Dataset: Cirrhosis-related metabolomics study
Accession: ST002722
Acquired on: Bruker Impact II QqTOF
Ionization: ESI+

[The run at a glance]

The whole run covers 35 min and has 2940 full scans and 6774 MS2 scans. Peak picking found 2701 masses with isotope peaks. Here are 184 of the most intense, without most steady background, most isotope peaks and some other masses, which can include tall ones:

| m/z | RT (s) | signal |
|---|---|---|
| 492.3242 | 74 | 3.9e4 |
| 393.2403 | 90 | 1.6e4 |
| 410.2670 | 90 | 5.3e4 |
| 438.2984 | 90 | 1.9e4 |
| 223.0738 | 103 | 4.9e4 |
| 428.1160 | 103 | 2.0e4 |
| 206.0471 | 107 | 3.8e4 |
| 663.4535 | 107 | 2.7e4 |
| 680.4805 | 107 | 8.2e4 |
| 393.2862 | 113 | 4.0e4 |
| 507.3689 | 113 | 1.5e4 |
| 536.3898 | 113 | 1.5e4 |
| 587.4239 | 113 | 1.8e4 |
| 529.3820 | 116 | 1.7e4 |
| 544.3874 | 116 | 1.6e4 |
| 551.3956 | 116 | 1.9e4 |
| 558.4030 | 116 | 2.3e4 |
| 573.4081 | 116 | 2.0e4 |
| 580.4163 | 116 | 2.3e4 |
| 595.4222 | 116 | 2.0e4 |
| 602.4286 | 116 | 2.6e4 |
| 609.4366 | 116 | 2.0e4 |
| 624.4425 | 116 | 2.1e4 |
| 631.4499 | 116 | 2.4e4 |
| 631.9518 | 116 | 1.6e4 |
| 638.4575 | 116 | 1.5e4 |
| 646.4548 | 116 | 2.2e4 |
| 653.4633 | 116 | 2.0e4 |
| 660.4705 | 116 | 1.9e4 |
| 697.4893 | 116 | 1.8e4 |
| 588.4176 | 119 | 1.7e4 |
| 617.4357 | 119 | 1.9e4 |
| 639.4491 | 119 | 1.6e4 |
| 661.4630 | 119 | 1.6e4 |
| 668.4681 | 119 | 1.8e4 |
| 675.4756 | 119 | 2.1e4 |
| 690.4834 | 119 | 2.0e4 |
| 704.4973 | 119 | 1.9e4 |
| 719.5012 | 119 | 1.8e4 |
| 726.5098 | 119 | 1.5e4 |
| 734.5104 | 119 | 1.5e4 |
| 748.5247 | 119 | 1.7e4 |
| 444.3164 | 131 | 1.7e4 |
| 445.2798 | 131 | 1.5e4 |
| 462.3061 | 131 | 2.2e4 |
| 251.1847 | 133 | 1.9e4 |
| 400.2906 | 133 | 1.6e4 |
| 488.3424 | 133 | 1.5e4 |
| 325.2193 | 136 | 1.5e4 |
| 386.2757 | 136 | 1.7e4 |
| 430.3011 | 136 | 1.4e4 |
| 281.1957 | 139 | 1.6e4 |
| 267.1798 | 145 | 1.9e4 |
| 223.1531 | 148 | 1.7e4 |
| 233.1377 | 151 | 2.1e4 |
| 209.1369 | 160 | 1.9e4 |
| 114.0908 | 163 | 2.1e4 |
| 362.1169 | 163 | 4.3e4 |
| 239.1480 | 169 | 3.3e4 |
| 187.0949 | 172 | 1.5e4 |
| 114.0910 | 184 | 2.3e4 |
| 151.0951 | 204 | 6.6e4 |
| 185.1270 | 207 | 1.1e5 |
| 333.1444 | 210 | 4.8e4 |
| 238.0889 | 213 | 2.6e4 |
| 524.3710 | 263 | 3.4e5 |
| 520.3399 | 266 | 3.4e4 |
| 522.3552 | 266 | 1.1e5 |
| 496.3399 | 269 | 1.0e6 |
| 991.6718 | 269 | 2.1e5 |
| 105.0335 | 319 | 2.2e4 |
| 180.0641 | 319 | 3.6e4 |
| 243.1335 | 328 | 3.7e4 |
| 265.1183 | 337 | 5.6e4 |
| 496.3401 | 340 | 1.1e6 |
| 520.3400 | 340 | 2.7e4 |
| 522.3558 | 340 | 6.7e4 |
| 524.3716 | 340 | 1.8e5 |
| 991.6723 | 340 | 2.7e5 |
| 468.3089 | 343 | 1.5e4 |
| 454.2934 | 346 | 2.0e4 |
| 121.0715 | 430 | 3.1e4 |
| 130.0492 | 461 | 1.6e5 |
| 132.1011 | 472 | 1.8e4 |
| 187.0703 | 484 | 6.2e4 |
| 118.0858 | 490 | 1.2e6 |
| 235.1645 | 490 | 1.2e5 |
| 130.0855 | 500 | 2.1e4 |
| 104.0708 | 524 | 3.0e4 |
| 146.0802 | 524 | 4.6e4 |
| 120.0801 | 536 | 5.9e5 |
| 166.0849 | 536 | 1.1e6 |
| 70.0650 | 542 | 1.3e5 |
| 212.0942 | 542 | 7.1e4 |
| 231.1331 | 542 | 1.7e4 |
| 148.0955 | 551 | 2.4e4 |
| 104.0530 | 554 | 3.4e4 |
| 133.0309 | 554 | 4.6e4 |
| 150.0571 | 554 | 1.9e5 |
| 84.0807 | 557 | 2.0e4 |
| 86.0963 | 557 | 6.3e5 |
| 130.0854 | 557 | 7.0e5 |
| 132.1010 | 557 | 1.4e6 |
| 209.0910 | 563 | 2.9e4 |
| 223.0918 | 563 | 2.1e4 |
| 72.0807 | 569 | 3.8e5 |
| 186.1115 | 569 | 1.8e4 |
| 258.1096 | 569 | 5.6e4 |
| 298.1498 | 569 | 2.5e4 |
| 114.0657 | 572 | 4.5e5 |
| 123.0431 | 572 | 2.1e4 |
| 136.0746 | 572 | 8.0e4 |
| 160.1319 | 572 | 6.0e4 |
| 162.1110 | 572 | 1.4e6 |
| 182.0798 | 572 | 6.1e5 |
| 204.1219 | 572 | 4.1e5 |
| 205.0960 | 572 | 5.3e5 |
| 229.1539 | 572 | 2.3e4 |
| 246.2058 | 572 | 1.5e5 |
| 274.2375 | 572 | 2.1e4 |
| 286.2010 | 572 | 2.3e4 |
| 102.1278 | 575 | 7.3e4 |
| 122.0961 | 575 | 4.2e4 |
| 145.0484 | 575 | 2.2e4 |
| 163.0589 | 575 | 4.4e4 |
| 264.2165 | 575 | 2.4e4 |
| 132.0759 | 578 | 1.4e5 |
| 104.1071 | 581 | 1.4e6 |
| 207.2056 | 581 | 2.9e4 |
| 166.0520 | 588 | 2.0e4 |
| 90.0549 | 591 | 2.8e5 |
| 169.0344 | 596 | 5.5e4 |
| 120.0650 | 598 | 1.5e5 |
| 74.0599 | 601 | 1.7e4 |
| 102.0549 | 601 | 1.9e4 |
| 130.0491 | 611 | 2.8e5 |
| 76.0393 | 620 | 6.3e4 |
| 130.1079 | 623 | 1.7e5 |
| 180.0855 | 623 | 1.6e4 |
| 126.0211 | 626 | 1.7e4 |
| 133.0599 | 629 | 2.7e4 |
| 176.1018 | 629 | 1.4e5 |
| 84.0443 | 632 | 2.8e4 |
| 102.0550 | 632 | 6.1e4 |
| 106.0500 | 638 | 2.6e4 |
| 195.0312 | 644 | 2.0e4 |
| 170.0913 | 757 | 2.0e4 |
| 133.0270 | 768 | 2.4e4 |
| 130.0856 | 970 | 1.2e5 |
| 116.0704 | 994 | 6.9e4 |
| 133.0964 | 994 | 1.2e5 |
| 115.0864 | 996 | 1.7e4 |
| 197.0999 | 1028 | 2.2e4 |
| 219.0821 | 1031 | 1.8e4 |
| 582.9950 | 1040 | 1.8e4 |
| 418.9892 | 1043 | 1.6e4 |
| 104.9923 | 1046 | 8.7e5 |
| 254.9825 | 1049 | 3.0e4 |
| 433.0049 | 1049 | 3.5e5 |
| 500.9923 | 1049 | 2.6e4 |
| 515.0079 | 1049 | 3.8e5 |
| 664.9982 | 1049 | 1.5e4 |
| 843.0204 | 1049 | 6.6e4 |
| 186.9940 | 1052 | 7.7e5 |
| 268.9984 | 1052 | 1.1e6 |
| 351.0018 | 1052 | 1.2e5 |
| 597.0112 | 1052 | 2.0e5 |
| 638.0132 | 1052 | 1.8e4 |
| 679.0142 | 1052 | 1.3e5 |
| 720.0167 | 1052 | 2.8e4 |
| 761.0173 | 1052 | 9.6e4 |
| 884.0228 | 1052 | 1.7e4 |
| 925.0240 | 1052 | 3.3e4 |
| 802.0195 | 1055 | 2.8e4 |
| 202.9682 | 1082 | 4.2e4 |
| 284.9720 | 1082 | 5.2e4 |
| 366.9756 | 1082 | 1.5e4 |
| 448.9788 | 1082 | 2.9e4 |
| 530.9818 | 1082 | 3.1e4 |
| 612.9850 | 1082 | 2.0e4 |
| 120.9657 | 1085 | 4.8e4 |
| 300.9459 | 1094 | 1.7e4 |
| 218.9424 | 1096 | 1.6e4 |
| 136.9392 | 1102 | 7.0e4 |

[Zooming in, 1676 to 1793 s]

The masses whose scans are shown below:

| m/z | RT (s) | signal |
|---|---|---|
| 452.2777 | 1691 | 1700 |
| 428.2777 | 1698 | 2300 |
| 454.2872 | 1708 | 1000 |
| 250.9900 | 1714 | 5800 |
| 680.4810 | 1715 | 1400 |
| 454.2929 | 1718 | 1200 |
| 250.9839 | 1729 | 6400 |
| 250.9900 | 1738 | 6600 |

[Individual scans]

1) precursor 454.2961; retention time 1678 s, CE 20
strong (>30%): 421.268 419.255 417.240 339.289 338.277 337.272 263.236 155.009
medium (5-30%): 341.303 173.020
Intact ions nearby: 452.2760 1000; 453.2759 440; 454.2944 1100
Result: Tentative composition C21H45NO7P+. This scan alone may not settle the call. Estimated probability 0.72.
Annotated peaks: m/z 155.009 C3H8O5P+; m/z 173.020 C3H10O6P+; m/z 263.236 C18H31O+; m/z 419.255 C21H40O6P+ (loss of H2O + NH3)

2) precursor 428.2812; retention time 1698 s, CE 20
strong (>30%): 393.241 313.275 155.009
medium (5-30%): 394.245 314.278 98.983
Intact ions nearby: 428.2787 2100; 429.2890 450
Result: Composition C19H43NO7P+; not identified further. Estimated probability 0.98. Likely class: Glycerophospholipids.
Annotated peaks: m/z 98.983 H4O4P+; m/z 155.009 C3H8O5P+; m/z 393.241 C19H38O6P+ (loss of H2O + NH3)

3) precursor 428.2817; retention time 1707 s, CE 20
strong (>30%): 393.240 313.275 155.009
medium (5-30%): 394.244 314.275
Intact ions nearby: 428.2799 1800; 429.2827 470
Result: Composition C19H43NO7P+; not identified further.

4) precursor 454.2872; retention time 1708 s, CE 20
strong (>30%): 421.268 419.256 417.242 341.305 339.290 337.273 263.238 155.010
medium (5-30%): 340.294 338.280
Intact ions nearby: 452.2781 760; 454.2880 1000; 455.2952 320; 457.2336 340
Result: Tentative composition C21H45NO7P+. This scan alone may not settle the call. Estimated probability 0.84.
Annotated peaks: m/z 155.010 C3H8O5P+; m/z 263.238 C18H31O+; m/z 419.256 C21H40O6P+ (loss of H2O + NH3)

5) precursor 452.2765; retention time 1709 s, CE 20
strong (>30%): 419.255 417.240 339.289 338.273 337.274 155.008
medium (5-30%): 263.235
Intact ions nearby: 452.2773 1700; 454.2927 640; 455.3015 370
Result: Tentative composition C21H43NO7P+. Estimated probability 0.65.
Annotated peaks: m/z 155.008 C3H8O5P+; m/z 263.235 C18H31O+; m/z 417.240 C21H38O6P+ (loss of H2O + NH3)

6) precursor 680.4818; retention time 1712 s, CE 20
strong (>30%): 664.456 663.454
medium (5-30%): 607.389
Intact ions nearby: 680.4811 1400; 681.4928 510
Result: Tentatively Tris(2,4-di-tert-butylphenyl)phosphate, CC(C)(C)c1ccc(OP(=O)(Oc2ccc(C(C)(C)C)cc2C(C)(C)C)Oc2ccc(C(C)(C)C)cc2C(C)(C)C)c(C(C)(C)C)c1 (C42H63O4P, [M+NH4]+). Estimated probability 0.51.
Annotated peaks: m/z 607.389 C38H56O4P+ (loss of C4H11N); m/z 663.454 C42H64O4P+ (loss of NH3)
Candidates for C42H63O4P [M+NH4]+, with the chance of each: 51% Tris(2,4-di-tert-butylphenyl)phosphate, CC(C)(C)c1ccc(OP(=O)(Oc2ccc(C(C)(C)C)cc2C(C)(C)C)Oc2ccc(C(C)(C)C)cc2C(C)(C)C)c(C(C)(C)C)c1; 49% something else

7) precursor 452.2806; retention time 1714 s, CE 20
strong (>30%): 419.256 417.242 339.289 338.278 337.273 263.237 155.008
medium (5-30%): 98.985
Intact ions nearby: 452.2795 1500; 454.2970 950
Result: Tentative composition C21H43NO7P+. Estimated probability 0.65.
Annotated peaks: m/z 98.985 H4O4P+; m/z 155.008 C3H8O5P+; m/z 263.237 C18H31O+; m/z 417.242 C21H38O6P+ (loss of H2O + NH3)

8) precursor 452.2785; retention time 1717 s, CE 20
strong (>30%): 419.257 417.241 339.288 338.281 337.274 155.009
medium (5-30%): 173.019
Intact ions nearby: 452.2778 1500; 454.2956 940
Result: Tentative composition C21H43NO7P+. Estimated probability 0.65.
Annotated peaks: m/z 155.009 C3H8O5P+; m/z 173.019 C3H10O6P+; m/z 338.281 C17H41NO3P+; m/z 417.241 C21H38O6P+ (loss of H2O + NH3)

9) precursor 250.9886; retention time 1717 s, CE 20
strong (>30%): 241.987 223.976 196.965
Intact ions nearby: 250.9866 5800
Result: Reads as inorganic or metal-containing ion. This scan alone may not settle the call. Estimated probability 0.78.

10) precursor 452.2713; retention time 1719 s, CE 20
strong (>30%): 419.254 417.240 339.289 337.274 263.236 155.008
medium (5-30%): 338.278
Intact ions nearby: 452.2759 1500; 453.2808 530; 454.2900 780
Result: Tentative composition C21H43NO7P+. Estimated probability 0.65.
Annotated peaks: m/z 155.008 C3H8O5P+; m/z 263.236 C18H31O+; m/z 417.240 C21H38O6P+ (loss of H2O + NH3)

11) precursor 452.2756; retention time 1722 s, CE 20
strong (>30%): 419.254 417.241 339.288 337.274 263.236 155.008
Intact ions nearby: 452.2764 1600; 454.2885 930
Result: Tentative composition C21H43NO7P+. Estimated probability 0.65.
Annotated peaks: m/z 155.008 C3H8O5P+; m/z 263.236 C18H31O+; m/z 417.241 C21H38O6P+ (loss of H2O + NH3)

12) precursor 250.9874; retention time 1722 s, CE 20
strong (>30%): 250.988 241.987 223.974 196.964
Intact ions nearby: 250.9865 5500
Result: Reads as inorganic or metal-containing ion. This scan alone may not settle the call. Estimated probability 0.78.

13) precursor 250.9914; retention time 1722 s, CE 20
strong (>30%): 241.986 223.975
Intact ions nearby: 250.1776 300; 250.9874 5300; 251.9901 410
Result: Reads as inorganic or metal-containing ion. Estimated probability 0.80.

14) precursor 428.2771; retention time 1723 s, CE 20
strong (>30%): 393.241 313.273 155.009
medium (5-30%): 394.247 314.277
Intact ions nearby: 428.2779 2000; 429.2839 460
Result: Composition C19H43NO7P+; not identified further. Estimated probability 0.96. Likely class: Glycerophospholipids. This scan alone may not settle the call.
Annotated peaks: m/z 155.009 C3H8O5P+; m/z 393.241 C19H38O6P+ (loss of H2O + NH3)

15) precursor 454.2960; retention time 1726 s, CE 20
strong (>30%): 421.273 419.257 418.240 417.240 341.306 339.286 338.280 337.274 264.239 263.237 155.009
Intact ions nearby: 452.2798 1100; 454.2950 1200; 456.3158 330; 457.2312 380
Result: Tentative composition C21H45NO7P+. This scan alone may not settle the call. Estimated probability 0.72.
Annotated peaks: m/z 155.009 C3H8O5P+; m/z 263.237 C18H31O+; m/z 338.280 C17H41NO3P+; m/z 419.257 C21H40O6P+ (loss of H2O + NH3)

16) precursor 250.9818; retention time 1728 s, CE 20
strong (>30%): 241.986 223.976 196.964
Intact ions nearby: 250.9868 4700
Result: Reads as inorganic or metal-containing ion. This scan alone may not settle the call. Estimated probability 0.71.

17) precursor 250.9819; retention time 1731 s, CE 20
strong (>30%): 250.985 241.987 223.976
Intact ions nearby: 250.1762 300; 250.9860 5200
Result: Reads as inorganic or metal-containing ion. This scan alone may not settle the call. Estimated probability 0.74.

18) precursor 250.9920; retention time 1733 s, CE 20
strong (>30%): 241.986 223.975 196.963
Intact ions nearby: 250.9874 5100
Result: Reads as inorganic or metal-containing ion. This scan alone may not settle the call. Estimated probability 0.78.

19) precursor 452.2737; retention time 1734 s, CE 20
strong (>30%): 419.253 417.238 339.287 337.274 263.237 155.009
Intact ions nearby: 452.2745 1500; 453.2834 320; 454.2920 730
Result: Tentative composition C21H43NO7P+. Estimated probability 0.65.
Annotated peaks: m/z 155.009 C3H8O5P+; m/z 263.237 C18H31O+; m/z 417.238 C21H38O6P+ (loss of H2O + NH3)

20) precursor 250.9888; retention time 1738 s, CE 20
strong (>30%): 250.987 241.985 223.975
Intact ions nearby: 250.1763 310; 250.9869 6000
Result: Reads as inorganic or metal-containing ion. Estimated probability 0.80.

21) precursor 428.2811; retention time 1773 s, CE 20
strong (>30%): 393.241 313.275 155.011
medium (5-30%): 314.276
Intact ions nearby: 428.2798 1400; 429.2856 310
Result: Composition C19H43NO7P+; not identified further.

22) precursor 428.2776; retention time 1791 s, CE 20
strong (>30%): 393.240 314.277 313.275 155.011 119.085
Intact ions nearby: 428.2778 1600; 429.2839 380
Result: Probably LPA 16:0, C19H39O7P, as [M+NH4]+. Estimated probability 0.75.
Annotated peaks: m/z 119.085 C9H11+; m/z 393.240 C19H38O6P+ (loss of H2O + NH3)

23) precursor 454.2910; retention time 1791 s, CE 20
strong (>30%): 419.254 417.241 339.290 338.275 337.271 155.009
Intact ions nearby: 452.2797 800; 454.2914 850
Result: Tentative composition C21H45NO7P+. Estimated probability 0.75.
Annotated peaks: m/z 155.009 C3H8O5P+; m/z 419.254 C21H40O6P+ (loss of H2O + NH3)

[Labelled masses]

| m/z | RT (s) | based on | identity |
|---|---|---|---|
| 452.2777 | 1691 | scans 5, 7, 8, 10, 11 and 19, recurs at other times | tentatively C21H43NO7P+ (perhaps background, or a peak's tail) |
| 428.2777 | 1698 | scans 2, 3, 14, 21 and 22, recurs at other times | likely LPA 16:0, C19H39O7P [M+NH4]+ (perhaps background, or a peak's tail) |
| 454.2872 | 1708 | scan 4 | tentatively C21H45NO7P+ |
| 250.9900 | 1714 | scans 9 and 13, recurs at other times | probably an inorganic or metal-containing ion (perhaps background, or a peak's tail) |
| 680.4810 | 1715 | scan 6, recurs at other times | tentatively Tris(2,4-di-tert-butylphenyl)phosphate, C42H63O4P [M+NH4]+, usually a lab contaminant (perhaps background, or a peak's tail) |
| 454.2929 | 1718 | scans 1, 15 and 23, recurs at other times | tentatively C21H45NO7P+ (perhaps background, or a peak's tail) |
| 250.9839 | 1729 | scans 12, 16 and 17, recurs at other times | probably an inorganic or metal-containing ion (perhaps background, or a peak's tail) |
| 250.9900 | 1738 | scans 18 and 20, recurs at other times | probably an inorganic or metal-containing ion (perhaps background, or a peak's tail) |